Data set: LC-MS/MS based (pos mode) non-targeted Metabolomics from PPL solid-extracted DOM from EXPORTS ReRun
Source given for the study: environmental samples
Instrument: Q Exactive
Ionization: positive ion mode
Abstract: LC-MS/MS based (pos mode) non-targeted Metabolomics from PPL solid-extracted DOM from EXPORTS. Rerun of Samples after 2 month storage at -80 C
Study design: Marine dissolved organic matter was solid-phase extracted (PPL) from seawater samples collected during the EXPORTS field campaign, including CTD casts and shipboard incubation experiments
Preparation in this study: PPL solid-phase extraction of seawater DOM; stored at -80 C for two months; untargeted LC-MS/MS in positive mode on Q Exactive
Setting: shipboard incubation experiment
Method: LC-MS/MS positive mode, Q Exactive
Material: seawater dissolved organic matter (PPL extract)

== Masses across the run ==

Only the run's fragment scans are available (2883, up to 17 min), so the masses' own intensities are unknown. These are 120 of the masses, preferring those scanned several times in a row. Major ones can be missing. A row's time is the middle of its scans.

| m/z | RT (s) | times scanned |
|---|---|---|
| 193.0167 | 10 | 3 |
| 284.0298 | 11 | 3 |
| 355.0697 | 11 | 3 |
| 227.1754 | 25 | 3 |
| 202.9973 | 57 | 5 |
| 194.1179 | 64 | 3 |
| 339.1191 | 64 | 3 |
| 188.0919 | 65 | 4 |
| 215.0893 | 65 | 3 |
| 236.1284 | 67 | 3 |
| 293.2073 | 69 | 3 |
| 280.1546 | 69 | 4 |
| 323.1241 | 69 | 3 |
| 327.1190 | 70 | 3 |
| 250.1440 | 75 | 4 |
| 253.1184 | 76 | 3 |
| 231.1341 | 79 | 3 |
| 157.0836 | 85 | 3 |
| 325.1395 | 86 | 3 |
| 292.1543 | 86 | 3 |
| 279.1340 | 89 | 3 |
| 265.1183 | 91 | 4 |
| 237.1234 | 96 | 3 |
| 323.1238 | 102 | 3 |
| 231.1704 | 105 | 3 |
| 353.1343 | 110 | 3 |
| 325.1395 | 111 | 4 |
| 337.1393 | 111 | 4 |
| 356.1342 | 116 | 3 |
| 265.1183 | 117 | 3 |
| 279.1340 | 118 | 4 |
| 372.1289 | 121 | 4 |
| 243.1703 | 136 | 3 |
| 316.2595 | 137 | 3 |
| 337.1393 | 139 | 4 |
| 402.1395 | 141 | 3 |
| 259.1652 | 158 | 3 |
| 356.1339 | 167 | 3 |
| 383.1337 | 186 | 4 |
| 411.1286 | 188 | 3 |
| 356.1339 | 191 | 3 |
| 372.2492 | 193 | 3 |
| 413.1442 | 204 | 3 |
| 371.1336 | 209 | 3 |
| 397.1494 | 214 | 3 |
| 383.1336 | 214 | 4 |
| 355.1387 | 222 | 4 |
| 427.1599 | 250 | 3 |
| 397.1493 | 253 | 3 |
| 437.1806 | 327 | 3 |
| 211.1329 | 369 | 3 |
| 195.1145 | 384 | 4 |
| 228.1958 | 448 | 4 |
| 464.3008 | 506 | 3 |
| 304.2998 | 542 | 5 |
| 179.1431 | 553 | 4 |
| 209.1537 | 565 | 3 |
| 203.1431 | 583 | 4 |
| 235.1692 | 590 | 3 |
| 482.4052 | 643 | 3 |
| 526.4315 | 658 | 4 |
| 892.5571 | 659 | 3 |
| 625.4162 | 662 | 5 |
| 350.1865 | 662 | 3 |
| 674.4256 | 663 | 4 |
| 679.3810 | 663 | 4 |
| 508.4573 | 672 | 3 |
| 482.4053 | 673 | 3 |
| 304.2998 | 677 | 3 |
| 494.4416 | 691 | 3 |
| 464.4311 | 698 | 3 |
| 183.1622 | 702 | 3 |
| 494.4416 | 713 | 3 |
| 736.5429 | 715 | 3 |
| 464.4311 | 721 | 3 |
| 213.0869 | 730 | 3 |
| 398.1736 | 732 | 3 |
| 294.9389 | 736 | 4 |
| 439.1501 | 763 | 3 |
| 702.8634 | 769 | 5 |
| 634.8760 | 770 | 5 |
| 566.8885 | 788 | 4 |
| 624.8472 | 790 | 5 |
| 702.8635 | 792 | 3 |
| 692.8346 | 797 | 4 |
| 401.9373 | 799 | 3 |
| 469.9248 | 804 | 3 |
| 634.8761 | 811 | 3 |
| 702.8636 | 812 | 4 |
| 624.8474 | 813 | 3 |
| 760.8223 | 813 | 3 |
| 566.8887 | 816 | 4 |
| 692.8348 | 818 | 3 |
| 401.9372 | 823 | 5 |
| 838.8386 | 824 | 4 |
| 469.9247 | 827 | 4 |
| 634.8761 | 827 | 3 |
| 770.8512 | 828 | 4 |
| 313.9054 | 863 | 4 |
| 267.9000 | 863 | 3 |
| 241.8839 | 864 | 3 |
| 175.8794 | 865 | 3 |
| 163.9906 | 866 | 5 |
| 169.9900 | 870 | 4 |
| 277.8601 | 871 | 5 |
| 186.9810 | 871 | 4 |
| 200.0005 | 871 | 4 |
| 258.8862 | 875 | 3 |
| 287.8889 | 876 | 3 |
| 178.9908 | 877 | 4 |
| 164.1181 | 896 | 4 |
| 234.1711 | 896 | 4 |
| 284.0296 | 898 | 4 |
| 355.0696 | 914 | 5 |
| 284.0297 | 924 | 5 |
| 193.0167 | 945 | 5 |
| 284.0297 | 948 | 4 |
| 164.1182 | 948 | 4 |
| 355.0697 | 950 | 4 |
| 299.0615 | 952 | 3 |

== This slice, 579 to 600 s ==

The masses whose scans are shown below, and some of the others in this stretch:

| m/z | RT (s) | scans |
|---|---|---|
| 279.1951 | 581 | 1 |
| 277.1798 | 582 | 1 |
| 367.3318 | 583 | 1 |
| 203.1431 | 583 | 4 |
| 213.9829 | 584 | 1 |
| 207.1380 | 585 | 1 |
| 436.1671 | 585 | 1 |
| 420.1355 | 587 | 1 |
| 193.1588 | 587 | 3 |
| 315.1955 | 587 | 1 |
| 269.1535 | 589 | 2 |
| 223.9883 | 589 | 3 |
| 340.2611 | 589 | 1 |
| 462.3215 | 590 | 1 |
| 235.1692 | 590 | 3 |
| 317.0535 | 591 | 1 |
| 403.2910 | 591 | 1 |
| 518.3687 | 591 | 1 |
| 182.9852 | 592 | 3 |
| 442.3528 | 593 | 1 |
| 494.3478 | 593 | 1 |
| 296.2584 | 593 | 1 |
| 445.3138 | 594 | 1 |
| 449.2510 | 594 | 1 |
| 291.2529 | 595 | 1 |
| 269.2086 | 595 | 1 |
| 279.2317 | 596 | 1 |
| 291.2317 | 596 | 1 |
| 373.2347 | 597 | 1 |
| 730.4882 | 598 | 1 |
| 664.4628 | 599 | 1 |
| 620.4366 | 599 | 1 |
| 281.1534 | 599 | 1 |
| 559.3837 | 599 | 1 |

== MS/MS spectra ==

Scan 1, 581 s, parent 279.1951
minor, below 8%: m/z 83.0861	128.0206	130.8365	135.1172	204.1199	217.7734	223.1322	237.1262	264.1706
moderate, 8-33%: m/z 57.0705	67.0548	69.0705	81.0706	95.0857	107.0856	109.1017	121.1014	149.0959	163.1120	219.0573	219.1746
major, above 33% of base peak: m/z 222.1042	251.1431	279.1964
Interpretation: The ion is C17H27O3+. (p = 0.91).
Peaks: 57.0705: C4H9+; 67.0548: C5H7+; 69.0705: C5H9+; 81.0706: C6H9+; 83.0861: C6H11+; 95.0857: C7H11+; 107.0856: C8H11+; 109.1017: C8H13+; 121.1014: C9H13+; 135.1172: C10H15+; 149.0959: C10H13O+; 163.1120: C11H15O+; 219.1746: C15H23O+; 279.1964: C17H27O3+ precursor

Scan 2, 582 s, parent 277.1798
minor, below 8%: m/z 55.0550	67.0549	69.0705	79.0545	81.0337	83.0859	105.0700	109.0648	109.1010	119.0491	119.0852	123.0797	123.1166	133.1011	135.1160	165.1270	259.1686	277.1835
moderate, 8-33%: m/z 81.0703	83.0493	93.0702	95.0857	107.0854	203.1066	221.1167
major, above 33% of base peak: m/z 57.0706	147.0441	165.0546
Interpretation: Tentatively 3,5-Di-tert-butyl-4-hydroxycinnamic acid, (E)-, CC(C)(C)c1cc(C=CC(=O)O)cc(C(C)(C)C)c1O (C17H24O3, [M+H]+). (p = 0.67). Class: Cinnamic acids and derivatives.
Chance of each structure for C17H24O3 [M+H]+: 3,5-Di-tert-butyl-4-hydroxycinnamic acid, (E)-, CC(C)(C)c1cc(C=CC(=O)O)cc(C(C)(C)C)c1O (67%); 6,8-ditert-butyl-2-hydroxy-2,3-dihydrochromen-4-one, CC(C)(C)c1cc2c(c(C(C)(C)C)c1)OC(O)CC2=O (4%); something else (29%)
Peaks: 55.0550: C4H7+; 57.0706: C4H9+; 67.0549: C5H7+; 69.0705: C5H9+; 79.0545: C6H7+; 81.0337: C5H5O+; 81.0703: C6H9+; 83.0493: C5H7O+; 83.0859: C6H11+; 93.0702: C7H9+; 95.0857: C7H11+; 105.0700: C8H9+; 107.0854: C8H11+; 109.0648: C7H9O+; 109.1010: C8H13+; 119.0491: C8H7O+; 119.0852: C9H11+; 123.1166: C9H15+; 133.1011: C10H13+; 147.0441: C9H7O2+; 165.0546: C9H9O3+; 165.1270: C11H17O+; 203.1066: C13H15O2+; 277.1835: C17H25O3+ precursor

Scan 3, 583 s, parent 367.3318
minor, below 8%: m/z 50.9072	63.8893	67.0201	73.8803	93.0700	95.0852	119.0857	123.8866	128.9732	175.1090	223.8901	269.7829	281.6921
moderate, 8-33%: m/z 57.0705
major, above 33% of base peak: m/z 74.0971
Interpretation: Ion formula probably C22H43N2O2+. This scan alone may not settle the call. (p = 0.70).
Peaks: 57.0705: C4H9+; 74.0971: C4H12N+; 93.0700: C7H9+; 95.0852: C7H11+; 119.0857: C9H11+

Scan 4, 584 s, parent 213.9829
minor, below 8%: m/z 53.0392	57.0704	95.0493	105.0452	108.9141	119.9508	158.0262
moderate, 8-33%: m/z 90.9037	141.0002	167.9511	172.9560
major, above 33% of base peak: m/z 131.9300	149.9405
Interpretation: Likely inorganic or metal-containing ion. This scan alone may not settle the call. (p = 0.78)

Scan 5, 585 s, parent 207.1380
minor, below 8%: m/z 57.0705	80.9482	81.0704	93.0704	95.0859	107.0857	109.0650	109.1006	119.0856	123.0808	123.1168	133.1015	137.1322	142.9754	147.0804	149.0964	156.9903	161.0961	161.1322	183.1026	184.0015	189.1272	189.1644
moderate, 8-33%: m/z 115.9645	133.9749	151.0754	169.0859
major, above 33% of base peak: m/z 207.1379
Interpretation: The ion is C13H19O2+.

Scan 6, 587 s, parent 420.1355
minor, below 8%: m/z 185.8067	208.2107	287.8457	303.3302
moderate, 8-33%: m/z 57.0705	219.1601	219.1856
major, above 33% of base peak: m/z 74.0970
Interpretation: Low-mass fragments fit 74.0970 C4H12N+, 57.0705 C4H9+. Tentative formulas, best first: C17H27ClN3O5S+ 0.10. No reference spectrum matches.

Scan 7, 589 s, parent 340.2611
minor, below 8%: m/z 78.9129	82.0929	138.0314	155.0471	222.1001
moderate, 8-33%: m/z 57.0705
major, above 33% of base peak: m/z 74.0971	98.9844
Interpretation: Low-mass fragments fit 74.0971 C4H12N+, 57.0705 C4H9+. Tentative formulas, best first: C21H35NNaO+ 0.08. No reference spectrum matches.

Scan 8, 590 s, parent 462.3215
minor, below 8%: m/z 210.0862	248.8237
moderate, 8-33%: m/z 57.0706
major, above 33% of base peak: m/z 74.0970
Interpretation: Ion formula probably C27H44NO5+. (p = 0.72).
Peaks: 57.0706: C4H9+; 74.0970: C4H12N+

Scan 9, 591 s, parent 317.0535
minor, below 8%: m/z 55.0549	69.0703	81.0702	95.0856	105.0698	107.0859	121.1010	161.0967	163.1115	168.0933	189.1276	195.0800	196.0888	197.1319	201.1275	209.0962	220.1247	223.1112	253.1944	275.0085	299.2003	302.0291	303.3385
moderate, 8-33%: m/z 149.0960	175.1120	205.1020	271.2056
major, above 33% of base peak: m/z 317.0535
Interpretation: Mass differences fit C3H6 to 275.0085. Low-mass fragments fit 107.0859 C8H11+, 105.0698 C8H9+, 95.0856 C7H11+, 81.0702 C6H9+, 69.0703 C5H9+. No confident formula. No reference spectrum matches.

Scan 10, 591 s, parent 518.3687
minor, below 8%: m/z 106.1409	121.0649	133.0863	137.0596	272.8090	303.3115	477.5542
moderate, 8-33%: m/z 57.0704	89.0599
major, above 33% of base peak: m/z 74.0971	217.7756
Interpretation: Ion formula probably C27H52NO8+. This spectrum alone may not be enough to confirm it. (p = 0.64).
Peaks: 57.0704: C4H9+; 121.0649: C8H9O+; 137.0596: C8H9O2+

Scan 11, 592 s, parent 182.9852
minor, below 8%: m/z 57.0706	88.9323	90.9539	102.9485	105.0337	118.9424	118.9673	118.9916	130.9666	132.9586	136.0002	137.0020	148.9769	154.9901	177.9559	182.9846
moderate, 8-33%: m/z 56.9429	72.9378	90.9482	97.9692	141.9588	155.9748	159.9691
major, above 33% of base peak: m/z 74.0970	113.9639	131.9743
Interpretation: Likely inorganic or metal-containing ion. (p = 0.80)

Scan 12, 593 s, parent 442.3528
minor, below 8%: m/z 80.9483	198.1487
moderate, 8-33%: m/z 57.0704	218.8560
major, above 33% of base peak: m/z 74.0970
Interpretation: Ion formula probably C25H48NO5+. (p = 0.90).
Peaks: 57.0704: C4H9+; 74.0970: C4H12N+; 198.1487: C11H20NO2+

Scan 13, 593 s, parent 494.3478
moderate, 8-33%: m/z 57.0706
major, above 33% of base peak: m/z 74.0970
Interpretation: Tentative formulas, best first: C28H48NO6+ 0.54. The first would be C28H47NO6 as [M+H]+. Under C28H48NO6+: fragments: 74.0970 C4H12N+, 57.0706 C4H9+. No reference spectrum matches.

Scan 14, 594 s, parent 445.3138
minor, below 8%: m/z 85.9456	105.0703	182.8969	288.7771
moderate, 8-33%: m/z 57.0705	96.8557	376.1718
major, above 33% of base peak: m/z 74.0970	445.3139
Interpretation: The ion is C22H46NaO7+. This ion alone may not settle the call.

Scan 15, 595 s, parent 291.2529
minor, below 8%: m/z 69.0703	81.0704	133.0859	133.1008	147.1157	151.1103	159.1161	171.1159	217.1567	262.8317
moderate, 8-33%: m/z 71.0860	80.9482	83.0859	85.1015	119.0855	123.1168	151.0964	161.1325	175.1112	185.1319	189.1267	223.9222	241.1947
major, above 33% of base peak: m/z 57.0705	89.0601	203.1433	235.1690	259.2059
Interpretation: [M+H]+ of C16H34O4; a weak lead is 2-[2-(2-decoxyethoxy)ethoxy]ethanol, CCCCCCCCCCOCCOCCOCCO or something close to it.

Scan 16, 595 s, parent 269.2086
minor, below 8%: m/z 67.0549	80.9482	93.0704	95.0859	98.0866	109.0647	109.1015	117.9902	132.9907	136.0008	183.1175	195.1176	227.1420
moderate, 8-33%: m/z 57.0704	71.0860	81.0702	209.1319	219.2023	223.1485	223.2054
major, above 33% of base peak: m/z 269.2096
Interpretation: The ion is C14H30NaO3+. This ion alone may not settle the call.

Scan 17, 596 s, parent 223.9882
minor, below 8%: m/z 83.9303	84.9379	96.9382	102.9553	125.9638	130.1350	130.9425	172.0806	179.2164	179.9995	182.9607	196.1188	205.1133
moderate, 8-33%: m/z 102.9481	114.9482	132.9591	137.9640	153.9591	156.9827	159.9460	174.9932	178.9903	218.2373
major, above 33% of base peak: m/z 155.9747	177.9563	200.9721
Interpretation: Likely inorganic or metal-containing ion. (p = 0.80)

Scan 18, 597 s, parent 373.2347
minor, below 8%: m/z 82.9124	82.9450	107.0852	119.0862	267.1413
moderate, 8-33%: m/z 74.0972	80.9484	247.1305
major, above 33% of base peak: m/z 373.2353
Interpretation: Ion formula probably C21H34NaO4+.

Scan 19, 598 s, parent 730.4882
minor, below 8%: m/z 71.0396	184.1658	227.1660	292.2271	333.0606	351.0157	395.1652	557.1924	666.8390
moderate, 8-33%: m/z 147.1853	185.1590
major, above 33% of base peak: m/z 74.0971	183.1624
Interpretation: Low-mass fragments fit 74.0971 C4H12N+. Tentative formulas, best first: C42H68NO9+ 0.49. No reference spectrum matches.

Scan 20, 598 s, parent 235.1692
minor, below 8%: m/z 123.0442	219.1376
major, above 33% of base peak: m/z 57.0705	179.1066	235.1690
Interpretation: Likely 3,5-Ditert-butyl-4-hydroxybenzaldehyde, CC(C)(C)c1cc(C=O)cc(C(C)(C)C)c1O (C15H22O2, [M+H]+). (p = 0.88).
Chance of each structure for C15H22O2 [M+H]+: 3,5-Ditert-butyl-4-hydroxybenzaldehyde, CC(C)(C)c1cc(C=O)cc(C(C)(C)C)c1O (88%); 3,5-Di-tert-butylsalicylaldehyde, CC(C)(C)c1cc(C=O)c(O)c(C(C)(C)C)c1 (6%); something else (6%)
Peaks: 57.0705: C4H9+ (*C(C)(C)C); 123.0442: C7H7O2+; 179.1066: C11H15O2+ (*c1cc(C=O)cc(C(C)(C)C)c1O); 235.1690: C15H23O2+ precursor

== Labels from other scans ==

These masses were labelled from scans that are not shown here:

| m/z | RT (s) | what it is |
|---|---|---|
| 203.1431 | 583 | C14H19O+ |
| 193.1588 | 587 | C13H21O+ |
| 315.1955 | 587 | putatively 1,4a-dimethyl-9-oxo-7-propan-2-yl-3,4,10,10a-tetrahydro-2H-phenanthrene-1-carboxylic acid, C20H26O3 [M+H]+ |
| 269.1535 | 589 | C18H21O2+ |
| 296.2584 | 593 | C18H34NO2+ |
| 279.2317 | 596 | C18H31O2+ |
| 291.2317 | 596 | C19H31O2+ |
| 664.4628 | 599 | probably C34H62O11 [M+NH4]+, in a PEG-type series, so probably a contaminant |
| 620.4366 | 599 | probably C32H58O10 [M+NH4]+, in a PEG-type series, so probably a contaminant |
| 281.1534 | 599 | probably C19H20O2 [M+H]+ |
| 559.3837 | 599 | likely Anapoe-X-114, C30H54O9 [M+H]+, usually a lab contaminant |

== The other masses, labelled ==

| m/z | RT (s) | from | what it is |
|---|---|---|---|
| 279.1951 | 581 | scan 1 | C17H27O3+ |
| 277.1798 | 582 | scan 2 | tentatively 3,5-Di-tert-butyl-4-hydroxycinnamic acid, (E)-, C17H24O3 [M+H]+, usually a lab contaminant |
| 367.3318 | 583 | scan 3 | tentatively C22H43N2O2+ |
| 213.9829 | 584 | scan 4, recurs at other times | probably an inorganic or metal-containing ion (perhaps background, or a peak's tail) |
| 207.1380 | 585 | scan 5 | probably C13H19O2+ |
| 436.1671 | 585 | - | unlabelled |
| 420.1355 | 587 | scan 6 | unlabelled |
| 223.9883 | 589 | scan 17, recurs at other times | probably an inorganic or metal-containing ion (perhaps background, or a peak's tail) |
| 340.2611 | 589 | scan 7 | unlabelled |
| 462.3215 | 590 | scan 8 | tentatively C27H44NO5+ |
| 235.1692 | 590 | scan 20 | likely 3,5-Ditert-butyl-4-hydroxybenzaldehyde, C15H22O2 [M+H]+, usually a lab contaminant |
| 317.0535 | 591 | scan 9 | unlabelled |
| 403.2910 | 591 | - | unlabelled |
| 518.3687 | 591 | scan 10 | tentatively C27H52NO8+ |
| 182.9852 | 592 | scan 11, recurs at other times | probably an inorganic or metal-containing ion (perhaps background, or a peak's tail) |
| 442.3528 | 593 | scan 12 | tentatively C25H48NO5+ |
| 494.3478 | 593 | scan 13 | unlabelled |
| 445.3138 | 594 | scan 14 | probably C22H46NaO7+ |
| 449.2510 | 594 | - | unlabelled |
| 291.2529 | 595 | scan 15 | tentatively 2-[2-(2-decoxyethoxy)ethoxy]ethanol or an isomer, C16H34O4 [M+H]+, usually a lab contaminant |
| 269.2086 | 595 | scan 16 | probably C14H30NaO3+ |
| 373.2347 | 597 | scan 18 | tentatively C21H34NaO4+ |
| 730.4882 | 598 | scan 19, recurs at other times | unlabelled (perhaps background, or a peak's tail) |